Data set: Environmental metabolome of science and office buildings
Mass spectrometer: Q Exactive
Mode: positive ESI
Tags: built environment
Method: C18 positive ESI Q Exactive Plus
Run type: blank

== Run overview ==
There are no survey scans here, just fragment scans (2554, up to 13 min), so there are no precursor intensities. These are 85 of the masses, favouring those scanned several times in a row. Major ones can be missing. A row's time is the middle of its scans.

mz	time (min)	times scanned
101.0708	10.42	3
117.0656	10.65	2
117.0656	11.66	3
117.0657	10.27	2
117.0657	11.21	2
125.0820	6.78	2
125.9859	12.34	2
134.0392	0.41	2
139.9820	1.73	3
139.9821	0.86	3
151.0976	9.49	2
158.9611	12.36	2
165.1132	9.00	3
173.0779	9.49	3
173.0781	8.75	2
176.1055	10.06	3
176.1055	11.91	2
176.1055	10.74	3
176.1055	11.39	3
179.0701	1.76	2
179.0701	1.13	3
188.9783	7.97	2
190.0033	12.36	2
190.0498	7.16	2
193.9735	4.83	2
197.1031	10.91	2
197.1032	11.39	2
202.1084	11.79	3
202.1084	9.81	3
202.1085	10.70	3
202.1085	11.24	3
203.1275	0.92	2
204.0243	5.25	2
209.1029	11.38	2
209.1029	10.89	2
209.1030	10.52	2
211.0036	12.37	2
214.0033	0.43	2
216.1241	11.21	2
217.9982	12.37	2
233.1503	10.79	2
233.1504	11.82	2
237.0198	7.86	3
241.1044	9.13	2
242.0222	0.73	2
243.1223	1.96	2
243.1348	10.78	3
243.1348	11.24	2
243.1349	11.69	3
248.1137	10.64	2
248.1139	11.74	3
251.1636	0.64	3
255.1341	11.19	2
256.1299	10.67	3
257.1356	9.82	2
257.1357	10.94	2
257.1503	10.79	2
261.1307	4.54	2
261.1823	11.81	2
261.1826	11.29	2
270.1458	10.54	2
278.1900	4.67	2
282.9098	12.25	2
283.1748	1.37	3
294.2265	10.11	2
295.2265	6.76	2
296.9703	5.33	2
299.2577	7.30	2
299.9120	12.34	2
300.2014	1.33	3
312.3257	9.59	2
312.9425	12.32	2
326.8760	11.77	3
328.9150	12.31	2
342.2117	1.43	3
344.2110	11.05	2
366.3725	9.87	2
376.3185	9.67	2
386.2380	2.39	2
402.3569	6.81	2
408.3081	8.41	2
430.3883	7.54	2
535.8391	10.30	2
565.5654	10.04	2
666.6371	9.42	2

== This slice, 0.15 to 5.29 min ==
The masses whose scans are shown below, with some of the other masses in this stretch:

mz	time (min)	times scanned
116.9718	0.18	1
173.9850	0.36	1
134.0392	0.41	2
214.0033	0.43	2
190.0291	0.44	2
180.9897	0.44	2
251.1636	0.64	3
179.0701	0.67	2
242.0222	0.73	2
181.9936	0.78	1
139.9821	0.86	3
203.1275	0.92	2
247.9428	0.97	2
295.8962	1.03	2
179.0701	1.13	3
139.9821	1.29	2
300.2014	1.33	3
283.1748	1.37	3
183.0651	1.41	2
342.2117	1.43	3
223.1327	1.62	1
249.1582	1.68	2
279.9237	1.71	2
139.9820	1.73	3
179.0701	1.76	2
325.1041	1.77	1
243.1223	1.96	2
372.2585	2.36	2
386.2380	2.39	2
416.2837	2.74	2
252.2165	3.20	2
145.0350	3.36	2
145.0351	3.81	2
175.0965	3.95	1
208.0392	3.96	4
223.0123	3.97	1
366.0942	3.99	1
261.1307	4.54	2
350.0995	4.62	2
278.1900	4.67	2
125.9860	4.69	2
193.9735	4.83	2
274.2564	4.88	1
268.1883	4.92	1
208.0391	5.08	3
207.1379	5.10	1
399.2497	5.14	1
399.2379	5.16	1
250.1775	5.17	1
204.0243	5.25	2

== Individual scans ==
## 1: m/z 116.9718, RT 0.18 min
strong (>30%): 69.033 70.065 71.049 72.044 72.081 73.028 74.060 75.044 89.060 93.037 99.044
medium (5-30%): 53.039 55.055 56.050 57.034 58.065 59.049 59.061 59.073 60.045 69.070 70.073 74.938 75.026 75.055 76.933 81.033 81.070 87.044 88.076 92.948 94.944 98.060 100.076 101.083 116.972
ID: No formula scored well. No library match.

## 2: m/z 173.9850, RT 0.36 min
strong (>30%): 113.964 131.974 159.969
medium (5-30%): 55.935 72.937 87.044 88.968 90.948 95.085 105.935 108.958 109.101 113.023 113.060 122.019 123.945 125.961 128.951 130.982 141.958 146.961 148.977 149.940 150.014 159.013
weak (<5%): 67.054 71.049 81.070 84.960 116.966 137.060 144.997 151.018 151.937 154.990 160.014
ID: Reads as inorganic or metal-containing ion.

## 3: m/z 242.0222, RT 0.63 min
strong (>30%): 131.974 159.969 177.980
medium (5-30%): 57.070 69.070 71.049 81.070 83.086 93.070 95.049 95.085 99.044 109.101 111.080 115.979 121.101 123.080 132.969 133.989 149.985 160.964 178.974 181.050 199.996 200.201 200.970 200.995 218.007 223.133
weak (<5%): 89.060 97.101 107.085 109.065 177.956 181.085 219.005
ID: Reads as iron adduct ion (FeC7H12N3O3+).

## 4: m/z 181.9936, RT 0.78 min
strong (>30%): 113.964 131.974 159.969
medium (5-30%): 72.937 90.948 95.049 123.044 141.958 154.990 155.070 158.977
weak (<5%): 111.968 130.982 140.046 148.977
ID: Reads as inorganic or metal-containing ion.

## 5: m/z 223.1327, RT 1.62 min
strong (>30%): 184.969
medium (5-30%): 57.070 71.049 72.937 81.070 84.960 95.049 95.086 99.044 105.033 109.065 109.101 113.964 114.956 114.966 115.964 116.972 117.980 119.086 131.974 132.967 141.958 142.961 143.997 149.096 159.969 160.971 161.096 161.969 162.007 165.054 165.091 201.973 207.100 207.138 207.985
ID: Tentative composition C13H19O3+. Another ion of the same compound would help confirm this. Much of the strong signal is not assigned to this ion.

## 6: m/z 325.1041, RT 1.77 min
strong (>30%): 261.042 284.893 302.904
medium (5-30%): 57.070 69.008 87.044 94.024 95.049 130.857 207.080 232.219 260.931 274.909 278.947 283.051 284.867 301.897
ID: By mass alone: 95.049 C6H7O+, 87.044 C4H7O2+, 69.008 C2HN2O+, 57.070 C4H9+. No formula scored well. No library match.

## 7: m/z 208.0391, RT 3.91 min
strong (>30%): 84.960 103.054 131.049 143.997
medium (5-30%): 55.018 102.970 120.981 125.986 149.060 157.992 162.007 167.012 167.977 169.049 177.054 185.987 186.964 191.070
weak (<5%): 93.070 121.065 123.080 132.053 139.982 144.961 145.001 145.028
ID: Reads as calcium adduct ion (CaC7H10N3O2+).

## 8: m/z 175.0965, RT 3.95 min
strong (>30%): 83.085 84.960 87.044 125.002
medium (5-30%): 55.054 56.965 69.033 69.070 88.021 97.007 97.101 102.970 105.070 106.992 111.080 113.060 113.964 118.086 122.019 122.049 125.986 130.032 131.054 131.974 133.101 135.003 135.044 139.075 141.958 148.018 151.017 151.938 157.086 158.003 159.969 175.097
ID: Tentative composition C8H15O4+. Much of the strong signal is not assigned to this ion.

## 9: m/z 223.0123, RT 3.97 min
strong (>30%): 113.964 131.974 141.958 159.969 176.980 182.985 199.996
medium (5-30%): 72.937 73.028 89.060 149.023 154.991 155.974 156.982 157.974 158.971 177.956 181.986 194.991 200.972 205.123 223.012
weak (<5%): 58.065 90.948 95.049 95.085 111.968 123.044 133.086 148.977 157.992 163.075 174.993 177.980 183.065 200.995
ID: Reads as inorganic or metal-containing ion.

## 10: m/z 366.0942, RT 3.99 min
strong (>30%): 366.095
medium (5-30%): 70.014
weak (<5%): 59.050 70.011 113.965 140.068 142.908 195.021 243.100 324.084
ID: Mass differences fit C2H2O to 324.084. By mass alone: 59.050 C3H7O+. No formula scored well. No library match.

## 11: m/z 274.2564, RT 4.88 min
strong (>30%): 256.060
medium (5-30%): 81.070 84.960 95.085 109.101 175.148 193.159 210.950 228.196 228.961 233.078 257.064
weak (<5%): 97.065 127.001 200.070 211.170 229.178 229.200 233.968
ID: No formula scored well. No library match.

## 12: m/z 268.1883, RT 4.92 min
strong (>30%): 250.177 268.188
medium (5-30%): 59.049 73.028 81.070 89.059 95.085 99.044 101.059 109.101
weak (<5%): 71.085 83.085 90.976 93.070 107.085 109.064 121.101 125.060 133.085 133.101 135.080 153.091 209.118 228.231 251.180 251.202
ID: Mass differences fit H2O to 250.177. By mass alone: 101.059 C5H9O2+, 89.059 C4H9O2+, 73.028 C3H5O2+, 59.049 C3H7O+. Tentative formulas, best first: C13H27NNaO3+ 0.31. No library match.

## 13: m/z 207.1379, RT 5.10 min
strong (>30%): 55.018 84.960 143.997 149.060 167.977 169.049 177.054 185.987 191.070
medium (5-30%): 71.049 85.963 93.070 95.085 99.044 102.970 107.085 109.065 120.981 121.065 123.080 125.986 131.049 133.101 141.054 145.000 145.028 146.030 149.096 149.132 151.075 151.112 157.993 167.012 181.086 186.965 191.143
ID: Tentative composition C13H19O2+. Another ion of the same compound would help confirm this. Much of the strong signal is not assigned to this ion.

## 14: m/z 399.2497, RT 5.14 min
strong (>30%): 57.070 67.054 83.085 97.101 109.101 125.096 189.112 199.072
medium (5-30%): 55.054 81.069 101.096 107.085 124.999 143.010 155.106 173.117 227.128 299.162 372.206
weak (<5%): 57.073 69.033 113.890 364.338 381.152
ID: Likely Tri(butoxyethyl)phosphate, CCCCOCCOP(=O)(OCCOCCCC)OCCOCCCC (C18H39O7P, [M+H]+). Class: Organic phosphoric acids and derivatives. A better scan would help confirm this.
Assigned peaks:
  55.054 C4H7+
  57.070 C4H9+ (*CCCC)
  67.054 C5H7+
  81.069 C6H9+
  83.085 C6H11+
  97.101 C7H13+
  101.096 C6H13O+ (*CCOCCCC)
  107.085 C8H11+
  109.101 C8H13+
  124.999 C2H6O4P+
  125.096 C8H13O+
  143.010 C2H8O5P+
  155.106 C9H15O2+
  173.117 C9H17O3+
  189.112 C9H17O4+
  199.072 C6H16O5P+
  299.162 C12H28O6P+ (*OP(=O)(OCCOCCCC)OCCOCCCC)
Possible structures for C18H39O7P [M+H]+ (probability):
  Tri(butoxyethyl)phosphate, CCCCOCCOP(=O)(OCCOCCCC)OCCOCCCC, p=0.81
  none of these, p=0.19

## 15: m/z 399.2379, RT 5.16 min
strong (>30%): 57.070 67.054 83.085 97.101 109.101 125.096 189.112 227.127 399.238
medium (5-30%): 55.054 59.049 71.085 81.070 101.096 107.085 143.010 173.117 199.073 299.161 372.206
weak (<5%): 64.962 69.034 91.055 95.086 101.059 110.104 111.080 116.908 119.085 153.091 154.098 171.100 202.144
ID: By mass alone: 173.117 C9H17O3+, 125.096 C8H13O+, 109.101 C8H13+, 107.085 C8H11+, 101.096 C6H13O+, 97.101 C7H13+, 83.085 C6H11+, 81.070 C6H9+, 71.085 C5H11+, 67.054 C5H7+, 59.049 C3H7O+, 57.070 C4H9+, 55.054 C4H7+. Tentative formulas, best first: C21H35O7+ 0.49. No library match.

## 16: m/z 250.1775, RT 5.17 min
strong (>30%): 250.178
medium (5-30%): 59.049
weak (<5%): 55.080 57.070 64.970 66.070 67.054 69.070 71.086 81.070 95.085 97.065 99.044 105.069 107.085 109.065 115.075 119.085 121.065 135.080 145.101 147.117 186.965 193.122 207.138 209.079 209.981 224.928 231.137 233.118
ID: Tentatively 13-aminotridec-8-enoic acid, NCCCCC=CCCCCCCC(=O)O or a related isomer (C13H25NO2, [M+Na]+). Class: Fatty Acyls. Another ion of the same compound would help confirm this.
Assigned peaks:
  57.070 C4H9+
  59.049 C3H7O+
  67.054 C5H7+
  71.086 C5H11+
  81.070 C6H9+
  95.085 C7H11+
  97.065 C6H9O+
  99.044 C5H7O2+
  105.069 C8H9+
  107.085 C8H11+
  115.075 C6H11O2+
  119.085 C9H11+
  121.065 C8H9O+
  135.080 C9H11O+
  145.101 C11H13+
  147.117 C11H15+
  250.178 precursor

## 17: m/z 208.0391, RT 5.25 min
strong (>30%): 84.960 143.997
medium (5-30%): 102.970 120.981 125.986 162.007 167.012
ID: Reads as calcium adduct ion (CaC7H10N3O2+).

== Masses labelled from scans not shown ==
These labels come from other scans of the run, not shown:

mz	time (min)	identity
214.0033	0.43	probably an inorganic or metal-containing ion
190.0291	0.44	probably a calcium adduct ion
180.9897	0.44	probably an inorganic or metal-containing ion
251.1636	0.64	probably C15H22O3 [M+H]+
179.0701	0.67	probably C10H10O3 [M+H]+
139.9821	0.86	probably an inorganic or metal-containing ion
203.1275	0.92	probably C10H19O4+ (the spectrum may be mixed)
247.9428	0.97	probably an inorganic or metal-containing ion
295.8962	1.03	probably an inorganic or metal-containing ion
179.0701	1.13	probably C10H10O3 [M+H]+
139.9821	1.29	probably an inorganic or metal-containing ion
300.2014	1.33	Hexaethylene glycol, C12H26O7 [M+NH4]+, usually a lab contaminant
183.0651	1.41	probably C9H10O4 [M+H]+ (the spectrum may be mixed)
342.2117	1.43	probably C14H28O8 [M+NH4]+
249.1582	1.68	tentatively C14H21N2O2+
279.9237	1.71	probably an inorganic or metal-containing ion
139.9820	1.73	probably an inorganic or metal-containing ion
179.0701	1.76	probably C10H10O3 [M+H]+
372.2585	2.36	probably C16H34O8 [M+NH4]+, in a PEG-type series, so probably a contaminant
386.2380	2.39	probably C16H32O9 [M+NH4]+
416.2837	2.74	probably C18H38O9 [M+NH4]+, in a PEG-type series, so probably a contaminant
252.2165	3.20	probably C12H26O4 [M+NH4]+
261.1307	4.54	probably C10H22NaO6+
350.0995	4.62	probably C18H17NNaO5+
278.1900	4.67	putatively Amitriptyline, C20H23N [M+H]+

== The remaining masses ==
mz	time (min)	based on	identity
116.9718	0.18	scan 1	not assigned
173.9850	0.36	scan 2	probably an inorganic or metal-containing ion
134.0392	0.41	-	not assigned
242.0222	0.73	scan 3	probably an iron adduct ion
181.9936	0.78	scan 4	probably an inorganic or metal-containing ion
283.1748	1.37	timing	probably [M+H]+ of the molecule that gives 300.2014 (Hexaethylene glycol), usually a lab contaminant
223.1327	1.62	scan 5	tentatively C13H19O3+ (the spectrum may be mixed)
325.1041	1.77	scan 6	not assigned
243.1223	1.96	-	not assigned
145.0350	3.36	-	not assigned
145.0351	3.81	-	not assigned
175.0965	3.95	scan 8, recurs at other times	tentatively C8H15O4+ (the spectrum may be mixed) (perhaps background, or a peak's tail)
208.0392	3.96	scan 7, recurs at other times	probably a calcium adduct ion (perhaps background, or a peak's tail)
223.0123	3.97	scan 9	probably an inorganic or metal-containing ion
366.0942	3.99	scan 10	not assigned
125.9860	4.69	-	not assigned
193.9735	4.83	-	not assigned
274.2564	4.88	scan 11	not assigned
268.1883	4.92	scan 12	not assigned
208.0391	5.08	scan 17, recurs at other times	probably a calcium adduct ion (perhaps background, or a peak's tail)
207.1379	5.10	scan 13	tentatively C13H19O2+ (the spectrum may be mixed)
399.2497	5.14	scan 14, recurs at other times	likely Tri(butoxyethyl)phosphate, C18H39O7P [M+H]+, usually a lab contaminant (perhaps background, or a peak's tail)
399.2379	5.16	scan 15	not assigned
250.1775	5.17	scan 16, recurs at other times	tentatively 13-aminotridec-8-enoic acid or an isomer, C13H25NO2 [M+Na]+ (perhaps background, or a peak's tail)
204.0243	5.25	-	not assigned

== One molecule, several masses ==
- At 1.33 min, 2 masses probably come from one molecule, Hexaethylene glycol (C12H26O7), usually a lab contaminant: 300.2014 [M+NH4]+ and 283.1748 [M+H]+.